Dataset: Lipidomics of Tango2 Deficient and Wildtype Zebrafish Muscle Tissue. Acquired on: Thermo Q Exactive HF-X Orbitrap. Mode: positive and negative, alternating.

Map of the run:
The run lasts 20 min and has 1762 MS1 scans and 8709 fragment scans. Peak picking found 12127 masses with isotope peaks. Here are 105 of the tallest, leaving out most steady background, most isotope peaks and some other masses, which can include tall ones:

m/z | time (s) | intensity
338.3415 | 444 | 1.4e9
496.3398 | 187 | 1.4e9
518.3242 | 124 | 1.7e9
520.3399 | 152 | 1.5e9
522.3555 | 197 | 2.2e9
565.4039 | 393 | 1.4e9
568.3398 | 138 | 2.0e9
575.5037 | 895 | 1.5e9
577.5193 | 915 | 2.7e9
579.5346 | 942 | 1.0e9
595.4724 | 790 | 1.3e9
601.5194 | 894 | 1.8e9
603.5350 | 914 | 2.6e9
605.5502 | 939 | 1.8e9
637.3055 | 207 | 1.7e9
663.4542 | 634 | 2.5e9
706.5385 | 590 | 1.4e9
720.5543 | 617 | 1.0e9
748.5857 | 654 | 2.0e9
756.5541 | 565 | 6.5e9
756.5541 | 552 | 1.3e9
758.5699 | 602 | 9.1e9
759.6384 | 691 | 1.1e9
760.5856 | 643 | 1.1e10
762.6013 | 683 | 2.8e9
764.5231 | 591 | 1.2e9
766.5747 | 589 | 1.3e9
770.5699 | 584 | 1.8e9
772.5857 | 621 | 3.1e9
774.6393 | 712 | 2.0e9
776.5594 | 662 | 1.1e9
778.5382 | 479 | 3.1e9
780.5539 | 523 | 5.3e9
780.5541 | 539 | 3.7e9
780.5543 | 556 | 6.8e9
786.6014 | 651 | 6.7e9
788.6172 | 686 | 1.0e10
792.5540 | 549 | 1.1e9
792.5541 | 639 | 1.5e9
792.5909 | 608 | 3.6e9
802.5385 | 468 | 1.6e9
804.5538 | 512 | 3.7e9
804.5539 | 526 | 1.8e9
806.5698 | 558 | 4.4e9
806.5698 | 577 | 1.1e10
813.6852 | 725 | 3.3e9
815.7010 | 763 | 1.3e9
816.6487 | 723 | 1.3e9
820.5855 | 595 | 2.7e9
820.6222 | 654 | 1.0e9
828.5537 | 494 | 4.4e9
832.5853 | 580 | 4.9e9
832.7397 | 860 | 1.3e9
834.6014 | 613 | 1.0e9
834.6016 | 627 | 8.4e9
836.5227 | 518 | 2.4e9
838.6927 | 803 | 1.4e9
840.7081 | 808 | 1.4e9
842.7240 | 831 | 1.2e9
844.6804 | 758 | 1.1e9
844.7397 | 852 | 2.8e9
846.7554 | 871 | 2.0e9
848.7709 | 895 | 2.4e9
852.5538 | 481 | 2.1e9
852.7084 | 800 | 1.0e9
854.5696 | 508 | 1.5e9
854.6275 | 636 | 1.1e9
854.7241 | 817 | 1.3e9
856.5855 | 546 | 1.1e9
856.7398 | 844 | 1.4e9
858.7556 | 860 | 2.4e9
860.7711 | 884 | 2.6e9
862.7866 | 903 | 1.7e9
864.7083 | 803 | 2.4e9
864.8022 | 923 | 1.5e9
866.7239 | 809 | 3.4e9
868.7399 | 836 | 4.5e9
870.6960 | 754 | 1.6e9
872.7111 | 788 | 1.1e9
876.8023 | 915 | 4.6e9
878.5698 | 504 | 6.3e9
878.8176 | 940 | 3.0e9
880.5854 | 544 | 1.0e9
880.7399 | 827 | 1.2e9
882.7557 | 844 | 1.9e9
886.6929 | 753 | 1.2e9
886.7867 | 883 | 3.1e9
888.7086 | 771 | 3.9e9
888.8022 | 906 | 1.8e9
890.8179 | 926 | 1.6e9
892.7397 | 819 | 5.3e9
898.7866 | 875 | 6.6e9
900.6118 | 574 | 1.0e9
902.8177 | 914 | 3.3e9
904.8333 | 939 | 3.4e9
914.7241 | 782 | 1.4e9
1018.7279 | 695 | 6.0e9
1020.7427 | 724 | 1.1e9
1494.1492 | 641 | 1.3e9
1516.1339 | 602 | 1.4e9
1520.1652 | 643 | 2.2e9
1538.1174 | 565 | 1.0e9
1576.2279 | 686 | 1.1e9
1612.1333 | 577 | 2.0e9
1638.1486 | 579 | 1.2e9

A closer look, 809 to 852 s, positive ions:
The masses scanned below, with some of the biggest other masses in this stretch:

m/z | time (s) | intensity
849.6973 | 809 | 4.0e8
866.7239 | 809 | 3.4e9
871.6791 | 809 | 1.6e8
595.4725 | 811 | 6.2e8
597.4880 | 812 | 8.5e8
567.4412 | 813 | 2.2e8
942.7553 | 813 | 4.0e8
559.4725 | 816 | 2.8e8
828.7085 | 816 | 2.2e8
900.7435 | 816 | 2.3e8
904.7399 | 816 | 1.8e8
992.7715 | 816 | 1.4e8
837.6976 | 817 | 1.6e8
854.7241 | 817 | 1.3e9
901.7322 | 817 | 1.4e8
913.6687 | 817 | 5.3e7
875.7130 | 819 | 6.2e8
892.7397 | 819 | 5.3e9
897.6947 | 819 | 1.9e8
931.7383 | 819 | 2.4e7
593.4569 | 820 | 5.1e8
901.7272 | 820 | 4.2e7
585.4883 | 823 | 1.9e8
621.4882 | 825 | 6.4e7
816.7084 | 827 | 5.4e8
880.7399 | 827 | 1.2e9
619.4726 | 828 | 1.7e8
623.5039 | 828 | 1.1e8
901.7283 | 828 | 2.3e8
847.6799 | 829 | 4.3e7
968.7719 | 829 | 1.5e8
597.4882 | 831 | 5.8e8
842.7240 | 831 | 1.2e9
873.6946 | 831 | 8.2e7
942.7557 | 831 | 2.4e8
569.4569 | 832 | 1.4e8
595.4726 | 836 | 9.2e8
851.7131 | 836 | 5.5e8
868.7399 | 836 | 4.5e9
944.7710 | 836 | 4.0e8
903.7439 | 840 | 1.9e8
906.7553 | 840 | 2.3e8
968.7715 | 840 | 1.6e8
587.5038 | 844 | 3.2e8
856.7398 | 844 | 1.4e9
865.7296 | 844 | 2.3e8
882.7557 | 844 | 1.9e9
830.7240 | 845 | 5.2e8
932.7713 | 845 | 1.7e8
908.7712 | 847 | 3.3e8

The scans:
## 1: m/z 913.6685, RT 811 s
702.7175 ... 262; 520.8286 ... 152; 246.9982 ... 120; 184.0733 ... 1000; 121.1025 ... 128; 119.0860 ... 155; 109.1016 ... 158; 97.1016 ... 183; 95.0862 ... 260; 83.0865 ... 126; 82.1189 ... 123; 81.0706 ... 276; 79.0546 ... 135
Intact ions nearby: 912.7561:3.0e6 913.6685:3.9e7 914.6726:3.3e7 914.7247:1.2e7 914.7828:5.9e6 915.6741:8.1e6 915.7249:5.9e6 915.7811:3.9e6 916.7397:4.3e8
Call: Fragments with one fitting formula: 119.0860 C9H11+, 109.1016 C8H13+, 97.1016 C7H13+, 95.0862 C7H11+, 83.0865 C6H11+, 81.0706 C6H9+, 79.0546 C6H7+.

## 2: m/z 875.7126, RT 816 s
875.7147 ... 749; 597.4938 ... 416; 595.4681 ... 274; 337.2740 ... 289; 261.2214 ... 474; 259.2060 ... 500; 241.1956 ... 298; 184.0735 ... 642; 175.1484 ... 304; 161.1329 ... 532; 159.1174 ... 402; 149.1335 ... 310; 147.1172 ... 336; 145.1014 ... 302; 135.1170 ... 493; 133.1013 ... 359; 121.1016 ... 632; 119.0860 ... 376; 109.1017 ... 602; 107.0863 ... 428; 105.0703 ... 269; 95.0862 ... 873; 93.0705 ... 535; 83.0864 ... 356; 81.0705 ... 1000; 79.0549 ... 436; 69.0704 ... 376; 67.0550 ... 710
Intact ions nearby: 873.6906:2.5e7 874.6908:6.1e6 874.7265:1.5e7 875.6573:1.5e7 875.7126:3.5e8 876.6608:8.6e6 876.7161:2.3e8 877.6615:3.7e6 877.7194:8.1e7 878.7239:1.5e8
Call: Fragments with one fitting formula: 161.1329 C12H17+, 159.1174 C12H15+, 149.1335 C11H17+, 147.1172 C11H15+, 145.1014 C11H13+, 135.1170 C10H15+, 133.1013 C10H13+, 121.1016 C9H13+, 119.0860 C9H11+, 109.1017 C8H13+, 107.0863 C8H11+, 105.0703 C8H9+, 95.0862 C7H11+, 93.0705 C7H9+, 83.0864 C6H11+, 81.0705 C6H9+, 79.0549 C6H7+, 69.0704 C5H9+, 67.0550 C5H7+.

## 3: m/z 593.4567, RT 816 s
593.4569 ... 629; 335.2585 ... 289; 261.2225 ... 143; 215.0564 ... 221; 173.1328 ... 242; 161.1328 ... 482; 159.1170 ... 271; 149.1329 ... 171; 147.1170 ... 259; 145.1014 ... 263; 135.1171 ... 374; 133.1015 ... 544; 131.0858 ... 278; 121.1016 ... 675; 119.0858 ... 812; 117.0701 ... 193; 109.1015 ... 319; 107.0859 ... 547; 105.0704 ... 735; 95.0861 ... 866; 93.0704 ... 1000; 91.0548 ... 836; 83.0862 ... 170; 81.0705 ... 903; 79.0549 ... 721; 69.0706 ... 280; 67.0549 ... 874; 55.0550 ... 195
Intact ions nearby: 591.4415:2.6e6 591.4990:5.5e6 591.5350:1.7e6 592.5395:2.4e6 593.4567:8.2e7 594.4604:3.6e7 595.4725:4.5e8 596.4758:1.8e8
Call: C39H61O4+; most likely C39H62O5 as [M+H-H2O]+. No structure assigned. Confidence 0.80.
Peaks:
55.0550 C4H7+
67.0549 C5H7+
69.0706 C5H9+
79.0549 C6H7+
81.0705 C6H9+
83.0862 C6H11+
91.0548 C7H7+
93.0704 C7H9+
95.0861 C7H11+
105.0704 C8H9+
107.0859 C8H11+
109.1015 C8H13+
117.0701 C9H9+
119.0858 C9H11+
121.1016 C9H13+
131.0858 C10H11+
133.1015 C10H13+
135.1171 C10H15+
145.1014 C11H13+
147.1170 C11H15+
149.1329 C11H17+
159.1170 C12H15+
161.1328 C12H17+
173.1328 C13H17+
261.2225 C18H29O+
335.2585 C21H35O3+
593.4569 precursor

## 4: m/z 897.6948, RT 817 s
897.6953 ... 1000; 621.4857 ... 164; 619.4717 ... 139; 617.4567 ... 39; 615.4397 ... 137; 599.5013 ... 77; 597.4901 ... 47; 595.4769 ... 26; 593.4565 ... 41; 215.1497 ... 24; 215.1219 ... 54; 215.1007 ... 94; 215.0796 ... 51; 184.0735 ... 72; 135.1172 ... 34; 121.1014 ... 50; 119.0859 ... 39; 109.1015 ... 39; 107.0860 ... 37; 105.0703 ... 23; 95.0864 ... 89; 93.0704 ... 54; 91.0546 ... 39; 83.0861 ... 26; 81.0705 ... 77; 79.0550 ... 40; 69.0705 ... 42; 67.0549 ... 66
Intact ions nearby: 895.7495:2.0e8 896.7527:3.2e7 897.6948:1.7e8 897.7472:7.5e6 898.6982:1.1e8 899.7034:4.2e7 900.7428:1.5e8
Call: Fragments with one fitting formula: 135.1172 C10H15+, 121.1014 C9H13+, 119.0859 C9H11+, 109.1015 C8H13+, 107.0860 C8H11+, 105.0703 C8H9+, 95.0864 C7H11+, 93.0704 C7H9+, 91.0546 C7H7+, 83.0861 C6H11+, 81.0705 C6H9+, 79.0550 C6H7+, 69.0705 C5H9+, 67.0549 C5H7+. Often a marker: 91.0546 (benzyl or tropylium); isomers are possible.

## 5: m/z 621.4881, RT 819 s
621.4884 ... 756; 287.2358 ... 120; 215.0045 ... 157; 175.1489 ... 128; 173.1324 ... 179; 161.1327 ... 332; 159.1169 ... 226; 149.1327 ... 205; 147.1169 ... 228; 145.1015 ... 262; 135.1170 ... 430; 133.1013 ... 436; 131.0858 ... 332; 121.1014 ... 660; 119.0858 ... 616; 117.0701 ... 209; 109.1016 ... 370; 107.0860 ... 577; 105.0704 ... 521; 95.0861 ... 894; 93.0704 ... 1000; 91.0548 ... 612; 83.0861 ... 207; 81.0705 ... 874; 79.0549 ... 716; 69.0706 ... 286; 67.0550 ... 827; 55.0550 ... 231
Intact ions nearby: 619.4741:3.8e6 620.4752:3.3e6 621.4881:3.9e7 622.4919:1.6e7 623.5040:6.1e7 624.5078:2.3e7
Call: Tentative composition C41H65O4+.
Peaks:
55.0550 C4H7+
67.0550 C5H7+
69.0706 C5H9+
79.0549 C6H7+
81.0705 C6H9+
83.0861 C6H11+
91.0548 C7H7+
93.0704 C7H9+
95.0861 C7H11+
105.0704 C8H9+
107.0860 C8H11+
109.1016 C8H13+
117.0701 C9H9+
119.0858 C9H11+
121.1014 C9H13+
131.0858 C10H11+
133.1013 C10H13+
135.1170 C10H15+
145.1015 C11H13+
147.1169 C11H15+
149.1327 C11H17+
159.1169 C12H15+
161.1327 C12H17+
173.1324 C13H17+
175.1489 C13H19+
621.4884 precursor

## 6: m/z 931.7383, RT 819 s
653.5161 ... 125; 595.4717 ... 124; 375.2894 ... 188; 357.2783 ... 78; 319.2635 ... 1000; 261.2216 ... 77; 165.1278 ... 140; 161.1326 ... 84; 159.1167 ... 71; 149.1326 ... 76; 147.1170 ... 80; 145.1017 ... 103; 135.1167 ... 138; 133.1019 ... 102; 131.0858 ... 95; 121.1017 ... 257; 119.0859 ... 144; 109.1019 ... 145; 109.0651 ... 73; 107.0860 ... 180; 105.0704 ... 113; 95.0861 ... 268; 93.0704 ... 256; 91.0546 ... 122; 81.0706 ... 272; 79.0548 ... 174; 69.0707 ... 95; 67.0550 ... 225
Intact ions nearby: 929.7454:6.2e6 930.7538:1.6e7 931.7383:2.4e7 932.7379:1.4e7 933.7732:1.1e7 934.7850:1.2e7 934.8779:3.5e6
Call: Fragments with one fitting formula: 161.1326 C12H17+, 149.1326 C11H17+, 147.1170 C11H15+, 145.1017 C11H13+, 135.1167 C10H15+, 133.1019 C10H13+, 131.0858 C10H11+, 121.1017 C9H13+, 119.0859 C9H11+, 109.1019 C8H13+, 109.0651 C7H9O+, 107.0860 C8H11+, 105.0704 C8H9+, 95.0861 C7H11+, 93.0704 C7H9+, 91.0546 C7H7+, 81.0706 C6H9+, 79.0548 C6H7+, 69.0707 C5H9+, 67.0550 C5H7+.

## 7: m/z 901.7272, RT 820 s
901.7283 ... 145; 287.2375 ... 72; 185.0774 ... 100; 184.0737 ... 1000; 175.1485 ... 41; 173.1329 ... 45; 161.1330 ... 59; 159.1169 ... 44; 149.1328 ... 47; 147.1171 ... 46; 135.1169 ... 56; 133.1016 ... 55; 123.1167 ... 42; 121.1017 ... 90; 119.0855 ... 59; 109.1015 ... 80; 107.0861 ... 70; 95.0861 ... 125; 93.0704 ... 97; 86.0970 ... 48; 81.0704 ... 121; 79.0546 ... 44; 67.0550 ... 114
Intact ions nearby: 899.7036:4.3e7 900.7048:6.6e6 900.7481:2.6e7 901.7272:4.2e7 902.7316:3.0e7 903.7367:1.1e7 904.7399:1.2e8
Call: Fragments with one fitting formula: 161.1330 C12H17+, 135.1169 C10H15+, 133.1016 C10H13+, 121.1017 C9H13+, 119.0855 C9H11+, 109.1015 C8H13+, 107.0861 C8H11+, 95.0861 C7H11+, 93.0704 C7H9+, 81.0704 C6H9+, 67.0550 C5H7+.

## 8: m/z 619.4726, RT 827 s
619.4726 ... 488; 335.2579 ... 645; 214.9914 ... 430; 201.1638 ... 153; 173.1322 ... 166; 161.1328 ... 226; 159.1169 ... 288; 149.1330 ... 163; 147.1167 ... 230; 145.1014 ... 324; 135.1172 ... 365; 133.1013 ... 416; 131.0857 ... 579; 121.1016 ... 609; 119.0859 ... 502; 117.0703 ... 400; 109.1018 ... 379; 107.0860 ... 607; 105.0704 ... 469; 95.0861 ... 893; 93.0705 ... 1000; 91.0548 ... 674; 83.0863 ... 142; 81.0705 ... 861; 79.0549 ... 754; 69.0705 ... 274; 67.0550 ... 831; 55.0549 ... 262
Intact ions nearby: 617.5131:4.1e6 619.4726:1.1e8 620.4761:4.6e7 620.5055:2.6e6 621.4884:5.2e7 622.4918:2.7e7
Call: Tentative composition C41H63O4+.
Peaks:
55.0549 C4H7+
67.0550 C5H7+
69.0705 C5H9+
79.0549 C6H7+
81.0705 C6H9+
83.0863 C6H11+
91.0548 C7H7+
93.0705 C7H9+
95.0861 C7H11+
105.0704 C8H9+
107.0860 C8H11+
109.1018 C8H13+
117.0703 C9H9+
119.0859 C9H11+
121.1016 C9H13+
131.0857 C10H11+
133.1013 C10H13+
135.1172 C10H15+
145.1014 C11H13+
147.1167 C11H15+
149.1330 C11H17+
159.1169 C12H15+
161.1328 C12H17+
173.1322 C13H17+
201.1638 C15H21+
619.4726 precursor

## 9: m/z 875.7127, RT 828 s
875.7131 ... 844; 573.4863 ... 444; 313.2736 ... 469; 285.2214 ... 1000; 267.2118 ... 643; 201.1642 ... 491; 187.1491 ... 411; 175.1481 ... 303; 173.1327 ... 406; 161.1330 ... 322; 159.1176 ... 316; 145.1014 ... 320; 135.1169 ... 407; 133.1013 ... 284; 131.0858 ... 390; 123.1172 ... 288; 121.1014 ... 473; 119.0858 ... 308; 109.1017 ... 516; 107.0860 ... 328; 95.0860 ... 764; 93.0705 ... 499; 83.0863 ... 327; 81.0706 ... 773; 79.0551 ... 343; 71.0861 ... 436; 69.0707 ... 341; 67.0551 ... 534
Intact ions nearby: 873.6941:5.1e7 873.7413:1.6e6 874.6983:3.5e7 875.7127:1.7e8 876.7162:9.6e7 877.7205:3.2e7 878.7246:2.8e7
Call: C57H95O6+; most likely C57H94O6 as [M+H]+. No structure assigned. Confidence 0.85. Class: Glycerolipids.
Peaks:
67.0551 C5H7+
69.0707 C5H9+
71.0861 C5H11+
79.0551 C6H7+
81.0706 C6H9+
83.0863 C6H11+
93.0705 C7H9+
95.0860 C7H11+
107.0860 C8H11+
109.1017 C8H13+
119.0858 C9H11+
121.1014 C9H13+
123.1172 C9H15+
131.0858 C10H11+
133.1013 C10H13+
135.1169 C10H15+
145.1014 C11H13+
159.1176 C12H15+
161.1330 C12H17+
173.1327 C13H17+
175.1481 C13H19+
187.1491 C14H19+
201.1642 C15H21+
267.2118 C20H27+
285.2214 C20H29O+
875.7131 precursor

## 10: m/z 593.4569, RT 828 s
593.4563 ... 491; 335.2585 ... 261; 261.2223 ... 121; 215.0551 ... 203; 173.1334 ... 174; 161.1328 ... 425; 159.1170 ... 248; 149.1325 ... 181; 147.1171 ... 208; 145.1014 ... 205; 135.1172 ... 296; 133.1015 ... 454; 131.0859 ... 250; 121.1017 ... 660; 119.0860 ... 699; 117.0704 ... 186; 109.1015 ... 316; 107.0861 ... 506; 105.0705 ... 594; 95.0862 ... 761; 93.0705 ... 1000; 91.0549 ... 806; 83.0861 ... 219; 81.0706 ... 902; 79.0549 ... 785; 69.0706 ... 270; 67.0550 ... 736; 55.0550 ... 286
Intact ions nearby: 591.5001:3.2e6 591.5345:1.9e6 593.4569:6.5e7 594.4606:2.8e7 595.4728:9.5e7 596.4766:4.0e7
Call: C39H61O4+; most likely C39H62O5 as [M+H-H2O]+. No structure assigned. Confidence 0.80.
Peaks:
55.0550 C4H7+
67.0550 C5H7+
69.0706 C5H9+
79.0549 C6H7+
81.0706 C6H9+
83.0861 C6H11+
91.0549 C7H7+
93.0705 C7H9+
95.0862 C7H11+
105.0705 C8H9+
107.0861 C8H11+
109.1015 C8H13+
117.0704 C9H9+
119.0860 C9H11+
121.1017 C9H13+
131.0859 C10H11+
133.1015 C10H13+
135.1172 C10H15+
145.1014 C11H13+
147.1171 C11H15+
149.1325 C11H17+
159.1170 C12H15+
161.1328 C12H17+
173.1334 C13H17+
261.2223 C18H29O+
335.2585 C21H35O3+
593.4563 precursor

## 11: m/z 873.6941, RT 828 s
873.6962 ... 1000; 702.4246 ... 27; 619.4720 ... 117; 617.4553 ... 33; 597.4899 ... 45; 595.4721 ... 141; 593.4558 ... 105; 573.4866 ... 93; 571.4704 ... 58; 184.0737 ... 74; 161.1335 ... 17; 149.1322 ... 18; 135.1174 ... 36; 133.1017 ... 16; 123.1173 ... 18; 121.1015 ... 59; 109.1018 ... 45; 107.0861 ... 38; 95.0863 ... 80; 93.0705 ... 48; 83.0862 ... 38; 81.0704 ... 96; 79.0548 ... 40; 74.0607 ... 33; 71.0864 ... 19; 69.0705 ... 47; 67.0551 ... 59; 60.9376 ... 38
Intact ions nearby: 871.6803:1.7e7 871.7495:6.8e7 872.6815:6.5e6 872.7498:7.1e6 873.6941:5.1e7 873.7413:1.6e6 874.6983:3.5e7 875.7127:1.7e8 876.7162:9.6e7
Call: Fragments with one fitting formula: 161.1335 C12H17+, 135.1174 C10H15+, 133.1017 C10H13+, 123.1173 C9H15+, 121.1015 C9H13+, 109.1018 C8H13+, 107.0861 C8H11+, 95.0863 C7H11+, 93.0705 C7H9+, 83.0862 C6H11+, 81.0704 C6H9+, 79.0548 C6H7+, 74.0607 C3H8NO+, 71.0864 C5H11+, 69.0705 C5H9+, 67.0551 C5H7+.

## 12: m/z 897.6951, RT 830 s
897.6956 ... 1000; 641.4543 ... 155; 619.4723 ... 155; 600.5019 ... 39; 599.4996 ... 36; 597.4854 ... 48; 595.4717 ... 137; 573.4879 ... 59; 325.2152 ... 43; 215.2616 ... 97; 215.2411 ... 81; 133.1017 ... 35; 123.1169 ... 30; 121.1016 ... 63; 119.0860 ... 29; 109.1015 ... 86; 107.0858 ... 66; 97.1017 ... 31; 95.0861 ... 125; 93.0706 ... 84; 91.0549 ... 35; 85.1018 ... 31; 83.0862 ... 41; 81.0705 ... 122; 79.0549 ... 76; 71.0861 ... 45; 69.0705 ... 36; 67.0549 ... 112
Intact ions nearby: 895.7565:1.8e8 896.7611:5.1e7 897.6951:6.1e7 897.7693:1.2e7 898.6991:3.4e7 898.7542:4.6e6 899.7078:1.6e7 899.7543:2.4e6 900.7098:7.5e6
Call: Comes out with scan 9, and the two masses fit one molecule, C57H94O6, as [M+H]+ there and [M+Na]+ here. That would make the ion C57H94NaO6+.
Peaks:
67.0549 C5H7+
69.0705 C5H9+
71.0861 C5H11+
79.0549 C6H7+
81.0705 C6H9+
83.0862 C6H11+
85.1018 C6H13+
91.0549 C7H7+
93.0706 C7H9+
95.0861 C7H11+
97.1017 C7H13+
107.0858 C8H11+
109.1015 C8H13+
119.0860 C9H11+
121.1016 C9H13+
123.1169 C9H15+
133.1017 C10H13+
325.2152 C20H30NaO2+
595.4717 C37H64NaO4+
597.4854 C37H66NaO4+
641.4543 C41H62NaO4+
897.6956 precursor

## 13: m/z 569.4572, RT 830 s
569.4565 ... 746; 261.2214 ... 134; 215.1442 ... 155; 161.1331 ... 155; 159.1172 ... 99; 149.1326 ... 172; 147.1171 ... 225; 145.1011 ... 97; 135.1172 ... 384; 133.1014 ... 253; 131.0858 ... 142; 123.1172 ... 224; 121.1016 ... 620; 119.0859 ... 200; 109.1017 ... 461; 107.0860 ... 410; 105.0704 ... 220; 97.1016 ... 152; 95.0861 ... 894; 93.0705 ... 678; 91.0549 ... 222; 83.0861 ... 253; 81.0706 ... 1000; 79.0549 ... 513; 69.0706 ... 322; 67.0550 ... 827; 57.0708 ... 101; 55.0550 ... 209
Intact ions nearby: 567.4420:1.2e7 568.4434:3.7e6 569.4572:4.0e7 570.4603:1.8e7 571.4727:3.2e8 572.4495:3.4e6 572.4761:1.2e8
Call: Tentative composition C37H61O4+.
Peaks:
55.0550 C4H7+
57.0708 C4H9+
67.0550 C5H7+
69.0706 C5H9+
79.0549 C6H7+
81.0706 C6H9+
83.0861 C6H11+
91.0549 C7H7+
93.0705 C7H9+
95.0861 C7H11+
97.1016 C7H13+
105.0704 C8H9+
107.0860 C8H11+
109.1017 C8H13+
119.0859 C9H11+
121.1016 C9H13+
123.1172 C9H15+
131.0858 C10H11+
133.1014 C10H13+
135.1172 C10H15+
145.1011 C11H13+
147.1171 C11H15+
149.1326 C11H17+
159.1172 C12H15+
161.1331 C12H17+
215.1442 C15H19O+
261.2214 C18H29O+
569.4565 precursor

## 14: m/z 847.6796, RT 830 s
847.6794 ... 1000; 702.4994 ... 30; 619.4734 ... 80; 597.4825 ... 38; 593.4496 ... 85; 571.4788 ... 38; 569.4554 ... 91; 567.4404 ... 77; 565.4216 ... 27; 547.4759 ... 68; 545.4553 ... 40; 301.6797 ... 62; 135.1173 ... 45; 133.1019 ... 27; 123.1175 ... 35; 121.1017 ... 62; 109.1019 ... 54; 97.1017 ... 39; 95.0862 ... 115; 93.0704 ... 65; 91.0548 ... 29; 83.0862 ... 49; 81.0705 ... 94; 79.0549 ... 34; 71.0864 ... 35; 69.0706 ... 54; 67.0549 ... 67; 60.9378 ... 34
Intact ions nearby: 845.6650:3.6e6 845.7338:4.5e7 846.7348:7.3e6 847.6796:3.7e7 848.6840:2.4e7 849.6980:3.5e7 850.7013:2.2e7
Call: Tentative composition C53H92NaO6+.
Peaks:
67.0549 C5H7+
69.0706 C5H9+
71.0864 C5H11+
79.0549 C6H7+
81.0705 C6H9+
83.0862 C6H11+
91.0548 C7H7+
93.0704 C7H9+
95.0862 C7H11+
97.1017 C7H13+
109.1019 C8H13+
121.1017 C9H13+
123.1175 C9H15+
133.1019 C10H13+
135.1173 C10H15+
545.4553 C33H62NaO4+
547.4759 C35H63O4+
567.4404 C35H60NaO4+
569.4554 C35H62NaO4+
619.4734 C39H64NaO4+
847.6794 precursor

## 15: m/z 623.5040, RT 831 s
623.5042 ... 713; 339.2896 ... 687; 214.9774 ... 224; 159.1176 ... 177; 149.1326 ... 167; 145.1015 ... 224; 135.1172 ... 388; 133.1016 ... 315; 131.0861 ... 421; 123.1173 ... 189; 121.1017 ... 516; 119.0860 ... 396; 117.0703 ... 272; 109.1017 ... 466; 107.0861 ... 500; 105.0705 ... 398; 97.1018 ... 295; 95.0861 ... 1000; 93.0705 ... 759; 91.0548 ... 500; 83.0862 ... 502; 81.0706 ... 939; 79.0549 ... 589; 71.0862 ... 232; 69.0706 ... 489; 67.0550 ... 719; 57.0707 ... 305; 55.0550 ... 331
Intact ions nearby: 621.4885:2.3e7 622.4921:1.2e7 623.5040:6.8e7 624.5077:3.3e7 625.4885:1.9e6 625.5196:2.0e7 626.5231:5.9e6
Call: Tentative composition C41H67O4+.
Peaks:
55.0550 C4H7+
57.0707 C4H9+
67.0550 C5H7+
69.0706 C5H9+
71.0862 C5H11+
79.0549 C6H7+
81.0706 C6H9+
83.0862 C6H11+
91.0548 C7H7+
93.0705 C7H9+
95.0861 C7H11+
97.1018 C7H13+
105.0705 C8H9+
107.0861 C8H11+
109.1017 C8H13+
117.0703 C9H9+
119.0860 C9H11+
121.1017 C9H13+
123.1173 C9H15+
131.0861 C10H11+
133.1016 C10H13+
135.1172 C10H15+
145.1015 C11H13+
149.1326 C11H17+
159.1176 C12H15+
339.2896 C21H39O3+
623.5042 precursor

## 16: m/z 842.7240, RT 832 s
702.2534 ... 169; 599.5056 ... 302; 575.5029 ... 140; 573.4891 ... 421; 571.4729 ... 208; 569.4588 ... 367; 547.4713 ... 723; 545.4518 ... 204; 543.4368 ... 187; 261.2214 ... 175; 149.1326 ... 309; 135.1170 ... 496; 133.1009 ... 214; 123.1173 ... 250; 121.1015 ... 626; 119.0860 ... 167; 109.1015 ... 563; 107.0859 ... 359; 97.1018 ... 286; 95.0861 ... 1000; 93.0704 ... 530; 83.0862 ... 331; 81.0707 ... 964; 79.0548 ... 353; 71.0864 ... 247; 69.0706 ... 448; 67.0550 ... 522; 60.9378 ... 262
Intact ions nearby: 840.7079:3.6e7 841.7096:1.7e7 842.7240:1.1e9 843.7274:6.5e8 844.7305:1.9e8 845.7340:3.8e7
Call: [M+NH4]+ of TG 50:5, C53H92O6 (rule-based lipid annotation).
Peaks:
67.0550 C5H7+
69.0706 C5H9+
71.0864 C5H11+
79.0548 C6H7+
81.0707 C6H9+
83.0862 C6H11+
93.0704 C7H9+
95.0861 C7H11+
97.1018 C7H13+
107.0859 C8H11+
109.1015 C8H13+
119.0860 C9H11+
121.1015 C9H13+
123.1173 C9H15+
133.1009 C10H13+
135.1170 C10H15+
149.1326 C11H17+
261.2214 C18H29O+
569.4588 C37H61O4+
571.4729 C37H63O4+
573.4891 C37H65O4+
599.5056 C39H67O4+

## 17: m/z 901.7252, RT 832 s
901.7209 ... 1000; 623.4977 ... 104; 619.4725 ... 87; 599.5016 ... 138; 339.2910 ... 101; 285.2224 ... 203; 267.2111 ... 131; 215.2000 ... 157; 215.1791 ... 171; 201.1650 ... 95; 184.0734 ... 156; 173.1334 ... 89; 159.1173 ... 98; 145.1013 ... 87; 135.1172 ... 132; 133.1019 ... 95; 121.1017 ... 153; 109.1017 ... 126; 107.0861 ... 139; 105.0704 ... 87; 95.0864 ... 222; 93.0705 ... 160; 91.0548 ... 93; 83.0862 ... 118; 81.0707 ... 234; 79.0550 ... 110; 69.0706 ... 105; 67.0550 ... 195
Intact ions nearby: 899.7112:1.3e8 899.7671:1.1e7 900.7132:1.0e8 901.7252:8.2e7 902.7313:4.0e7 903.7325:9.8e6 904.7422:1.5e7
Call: Fragments with one fitting formula: 173.1334 C13H17+, 159.1173 C12H15+, 145.1013 C11H13+, 135.1172 C10H15+, 133.1019 C10H13+, 121.1017 C9H13+, 109.1017 C8H13+, 107.0861 C8H11+, 105.0704 C8H9+, 95.0864 C7H11+, 93.0705 C7H9+, 91.0548 C7H7+, 83.0862 C6H11+, 81.0707 C6H9+, 79.0550 C6H7+, 69.0706 C5H9+, 67.0550 C5H7+. Often a marker: 91.0548 (benzyl or tropylium); isomers are possible.

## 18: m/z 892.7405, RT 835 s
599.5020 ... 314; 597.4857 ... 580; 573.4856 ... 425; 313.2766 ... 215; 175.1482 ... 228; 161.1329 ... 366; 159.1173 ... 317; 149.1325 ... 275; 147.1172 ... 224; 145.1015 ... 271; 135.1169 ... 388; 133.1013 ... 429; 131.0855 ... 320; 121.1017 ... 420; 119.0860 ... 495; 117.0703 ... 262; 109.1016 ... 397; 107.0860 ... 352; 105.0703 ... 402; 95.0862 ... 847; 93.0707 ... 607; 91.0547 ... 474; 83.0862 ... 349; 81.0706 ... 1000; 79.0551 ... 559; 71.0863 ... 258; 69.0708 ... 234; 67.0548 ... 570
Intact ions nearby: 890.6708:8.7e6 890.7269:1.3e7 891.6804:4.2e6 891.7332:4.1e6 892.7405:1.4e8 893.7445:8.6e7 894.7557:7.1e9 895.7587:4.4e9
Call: Comes out with scan 9, and together they fit one molecule, C57H94O6, as [M+H]+ there and [M+NH4]+ here. So this ion is probably C57H98NO6+.
Peaks:
67.0548 C5H7+
69.0708 C5H9+
71.0863 C5H11+
79.0551 C6H7+
81.0706 C6H9+
83.0862 C6H11+
91.0547 C7H7+
93.0707 C7H9+
95.0862 C7H11+
105.0703 C8H9+
107.0860 C8H11+
109.1016 C8H13+
117.0703 C9H9+
119.0860 C9H11+
121.1017 C9H13+
131.0855 C10H11+
133.1013 C10H13+
135.1169 C10H15+
145.1015 C11H13+
147.1172 C11H15+
149.1325 C11H17+
159.1173 C12H15+
161.1329 C12H17+
175.1482 C13H19+
313.2766 C22H35N+•

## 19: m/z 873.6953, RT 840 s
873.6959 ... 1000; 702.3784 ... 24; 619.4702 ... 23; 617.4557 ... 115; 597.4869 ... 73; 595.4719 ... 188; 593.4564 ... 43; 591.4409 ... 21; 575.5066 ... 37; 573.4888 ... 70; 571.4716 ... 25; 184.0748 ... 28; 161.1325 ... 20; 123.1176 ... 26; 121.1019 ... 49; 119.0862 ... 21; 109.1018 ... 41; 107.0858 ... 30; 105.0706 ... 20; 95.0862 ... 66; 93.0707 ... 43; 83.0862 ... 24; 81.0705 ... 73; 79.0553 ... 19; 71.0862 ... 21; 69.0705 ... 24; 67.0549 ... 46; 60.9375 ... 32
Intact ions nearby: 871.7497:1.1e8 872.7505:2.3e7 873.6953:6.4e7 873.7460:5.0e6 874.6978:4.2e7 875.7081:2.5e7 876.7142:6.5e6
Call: Tentative composition C55H94NaO6+.
Peaks:
67.0549 C5H7+
69.0705 C5H9+
71.0862 C5H11+
79.0553 C6H7+
81.0705 C6H9+
83.0862 C6H11+
93.0707 C7H9+
95.0862 C7H11+
105.0706 C8H9+
107.0858 C8H11+
109.1018 C8H13+
119.0862 C9H11+
121.1019 C9H13+
123.1176 C9H15+
161.1325 C12H17+
571.4716 C35H64NaO4+
575.5066 C37H67O4+
595.4719 C37H64NaO4+
597.4869 C37H66NaO4+
617.4557 C39H62NaO4+
619.4702 C39H64NaO4+
873.6959 precursor

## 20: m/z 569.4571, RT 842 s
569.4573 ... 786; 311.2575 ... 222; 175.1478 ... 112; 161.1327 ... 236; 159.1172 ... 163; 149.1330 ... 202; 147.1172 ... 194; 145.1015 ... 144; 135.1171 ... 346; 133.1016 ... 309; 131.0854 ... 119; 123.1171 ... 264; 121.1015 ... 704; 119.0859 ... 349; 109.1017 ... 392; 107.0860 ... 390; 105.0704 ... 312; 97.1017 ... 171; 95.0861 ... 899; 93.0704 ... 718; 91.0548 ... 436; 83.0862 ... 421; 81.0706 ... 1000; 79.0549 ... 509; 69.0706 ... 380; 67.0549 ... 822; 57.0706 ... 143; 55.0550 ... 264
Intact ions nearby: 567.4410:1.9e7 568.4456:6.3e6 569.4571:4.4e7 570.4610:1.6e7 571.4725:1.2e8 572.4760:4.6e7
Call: Appears at about the same time as scan 16, which has this ion among its fragments, so it may be a piece broken off in the ion source. Going by this scan only: Tentative composition C37H61O4+. Confidence 0.59.
Peaks:
55.0550 C4H7+
57.0706 C4H9+
67.0549 C5H7+
69.0706 C5H9+
79.0549 C6H7+
81.0706 C6H9+
83.0862 C6H11+
91.0548 C7H7+
93.0704 C7H9+
95.0861 C7H11+
97.1017 C7H13+
105.0704 C8H9+
107.0860 C8H11+
109.1017 C8H13+
119.0859 C9H11+
121.1015 C9H13+
123.1171 C9H15+
131.0854 C10H11+
133.1016 C10H13+
135.1171 C10H15+
145.1015 C11H13+
147.1172 C11H15+
149.1330 C11H17+
159.1172 C12H15+
161.1327 C12H17+
569.4573 precursor

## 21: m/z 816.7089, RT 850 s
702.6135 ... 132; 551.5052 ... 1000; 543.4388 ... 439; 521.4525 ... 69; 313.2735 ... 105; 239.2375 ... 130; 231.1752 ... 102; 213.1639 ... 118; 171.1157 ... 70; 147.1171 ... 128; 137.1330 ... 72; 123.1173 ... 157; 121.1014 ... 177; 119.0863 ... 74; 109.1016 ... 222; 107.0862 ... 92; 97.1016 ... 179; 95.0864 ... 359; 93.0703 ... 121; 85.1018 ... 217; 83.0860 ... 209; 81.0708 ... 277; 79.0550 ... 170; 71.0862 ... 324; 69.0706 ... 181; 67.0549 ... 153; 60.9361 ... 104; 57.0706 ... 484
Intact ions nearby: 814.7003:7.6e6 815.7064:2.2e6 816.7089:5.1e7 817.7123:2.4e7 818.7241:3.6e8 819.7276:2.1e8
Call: Tentative composition C51H94NO6+.
Peaks:
57.0706 C4H9+
67.0549 C5H7+
69.0706 C5H9+
71.0862 C5H11+
79.0550 C6H7+
81.0708 C6H9+
83.0860 C6H11+
85.1018 C6H13+
93.0703 C7H9+
95.0864 C7H11+
97.1016 C7H13+
107.0862 C8H11+
109.1016 C8H13+
119.0863 C9H11+
121.1014 C9H13+
123.1173 C9H15+
137.1330 C10H17+
147.1171 C11H15+
213.1639 C16H21+
231.1752 C16H23O+
239.2375 C16H31O+
551.5052 C35H67O4+

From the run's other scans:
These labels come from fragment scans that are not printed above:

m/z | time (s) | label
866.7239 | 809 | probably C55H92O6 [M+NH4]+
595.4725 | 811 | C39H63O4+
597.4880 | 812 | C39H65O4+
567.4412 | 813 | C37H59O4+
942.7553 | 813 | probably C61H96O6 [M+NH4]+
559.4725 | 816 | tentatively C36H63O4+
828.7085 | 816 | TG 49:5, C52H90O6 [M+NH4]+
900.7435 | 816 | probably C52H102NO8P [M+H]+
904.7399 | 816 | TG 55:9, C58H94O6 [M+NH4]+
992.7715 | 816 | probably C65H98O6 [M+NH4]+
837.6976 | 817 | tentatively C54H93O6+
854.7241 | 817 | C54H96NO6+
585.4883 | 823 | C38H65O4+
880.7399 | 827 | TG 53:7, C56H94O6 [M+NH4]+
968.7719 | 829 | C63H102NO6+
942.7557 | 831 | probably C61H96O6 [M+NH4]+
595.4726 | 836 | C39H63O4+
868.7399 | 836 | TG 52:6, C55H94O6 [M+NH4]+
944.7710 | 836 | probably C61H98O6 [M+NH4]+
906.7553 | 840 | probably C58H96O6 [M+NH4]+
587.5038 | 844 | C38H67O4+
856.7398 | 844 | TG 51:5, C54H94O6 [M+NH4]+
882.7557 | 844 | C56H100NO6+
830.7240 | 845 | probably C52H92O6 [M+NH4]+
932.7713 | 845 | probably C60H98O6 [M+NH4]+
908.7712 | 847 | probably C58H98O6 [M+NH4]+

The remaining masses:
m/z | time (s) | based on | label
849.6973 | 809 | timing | probably [M+H]+ of the molecule that gives 866.7239 (C55H92O6)
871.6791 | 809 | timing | probably [M+Na]+ of the molecule that gives 866.7239 (C55H92O6)
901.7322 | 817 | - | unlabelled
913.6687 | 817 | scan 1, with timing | probably [M+K]+ of the molecule that gives 875.7130 (C57H94O6)
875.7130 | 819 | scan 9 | probably C57H94O6 [M+H]+
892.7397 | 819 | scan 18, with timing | probably [M+NH4]+ of the molecule that gives 875.7130 (C57H94O6)
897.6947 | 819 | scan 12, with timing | probably [M+Na]+ of the molecule that gives 875.7130 (C57H94O6)
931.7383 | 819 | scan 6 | unlabelled
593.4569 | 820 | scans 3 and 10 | probably C39H62O5 [M+H-H2O]+
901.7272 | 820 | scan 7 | unlabelled
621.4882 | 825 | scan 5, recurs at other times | tentatively C41H65O4+ (perhaps background, or a peak's tail)
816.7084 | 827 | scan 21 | tentatively C51H94NO6+
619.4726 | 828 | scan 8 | tentatively C41H63O4+
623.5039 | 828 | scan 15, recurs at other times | tentatively C41H67O4+ (perhaps background, or a peak's tail)
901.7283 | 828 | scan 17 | unlabelled
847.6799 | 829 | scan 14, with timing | probably [M+Na]+ of the molecule that gives 842.7240 (TG 50:5)
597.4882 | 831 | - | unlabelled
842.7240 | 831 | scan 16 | TG 50:5, C53H92O6 [M+NH4]+
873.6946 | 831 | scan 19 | tentatively C55H94NaO6+
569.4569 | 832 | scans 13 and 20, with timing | C37H61O4+, probably an in-source fragment of the molecule that gives 842.7240 (TG 50:5)
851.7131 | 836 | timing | probably [M+H]+ of the molecule that gives 868.7399 (TG 52:6)
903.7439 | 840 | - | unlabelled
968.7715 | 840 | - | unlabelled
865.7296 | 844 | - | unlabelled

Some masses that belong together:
- At 809 s, 3 masses probably come from one molecule, C55H92O6: 866.7239 [M+NH4]+, 849.6973 [M+H]+ and 871.6791 [M+Na]+.
- At 819 s, 4 masses probably come from one molecule, C57H94O6: 875.7130 [M+H]+, 897.6947 [M+Na]+, 892.7397 [M+NH4]+ and 913.6687 [M+K]+.
- At 831 s, 3 masses probably come from one molecule, TG 50:5 (C53H92O6): 842.7240 [M+NH4]+, 847.6799 [M+Na]+ and 569.4569 fragment.
- At 836 s, 2 masses probably come from one molecule, TG 52:6 (C55H94O6): 868.7399 [M+NH4]+ and 851.7131 [M+H]+.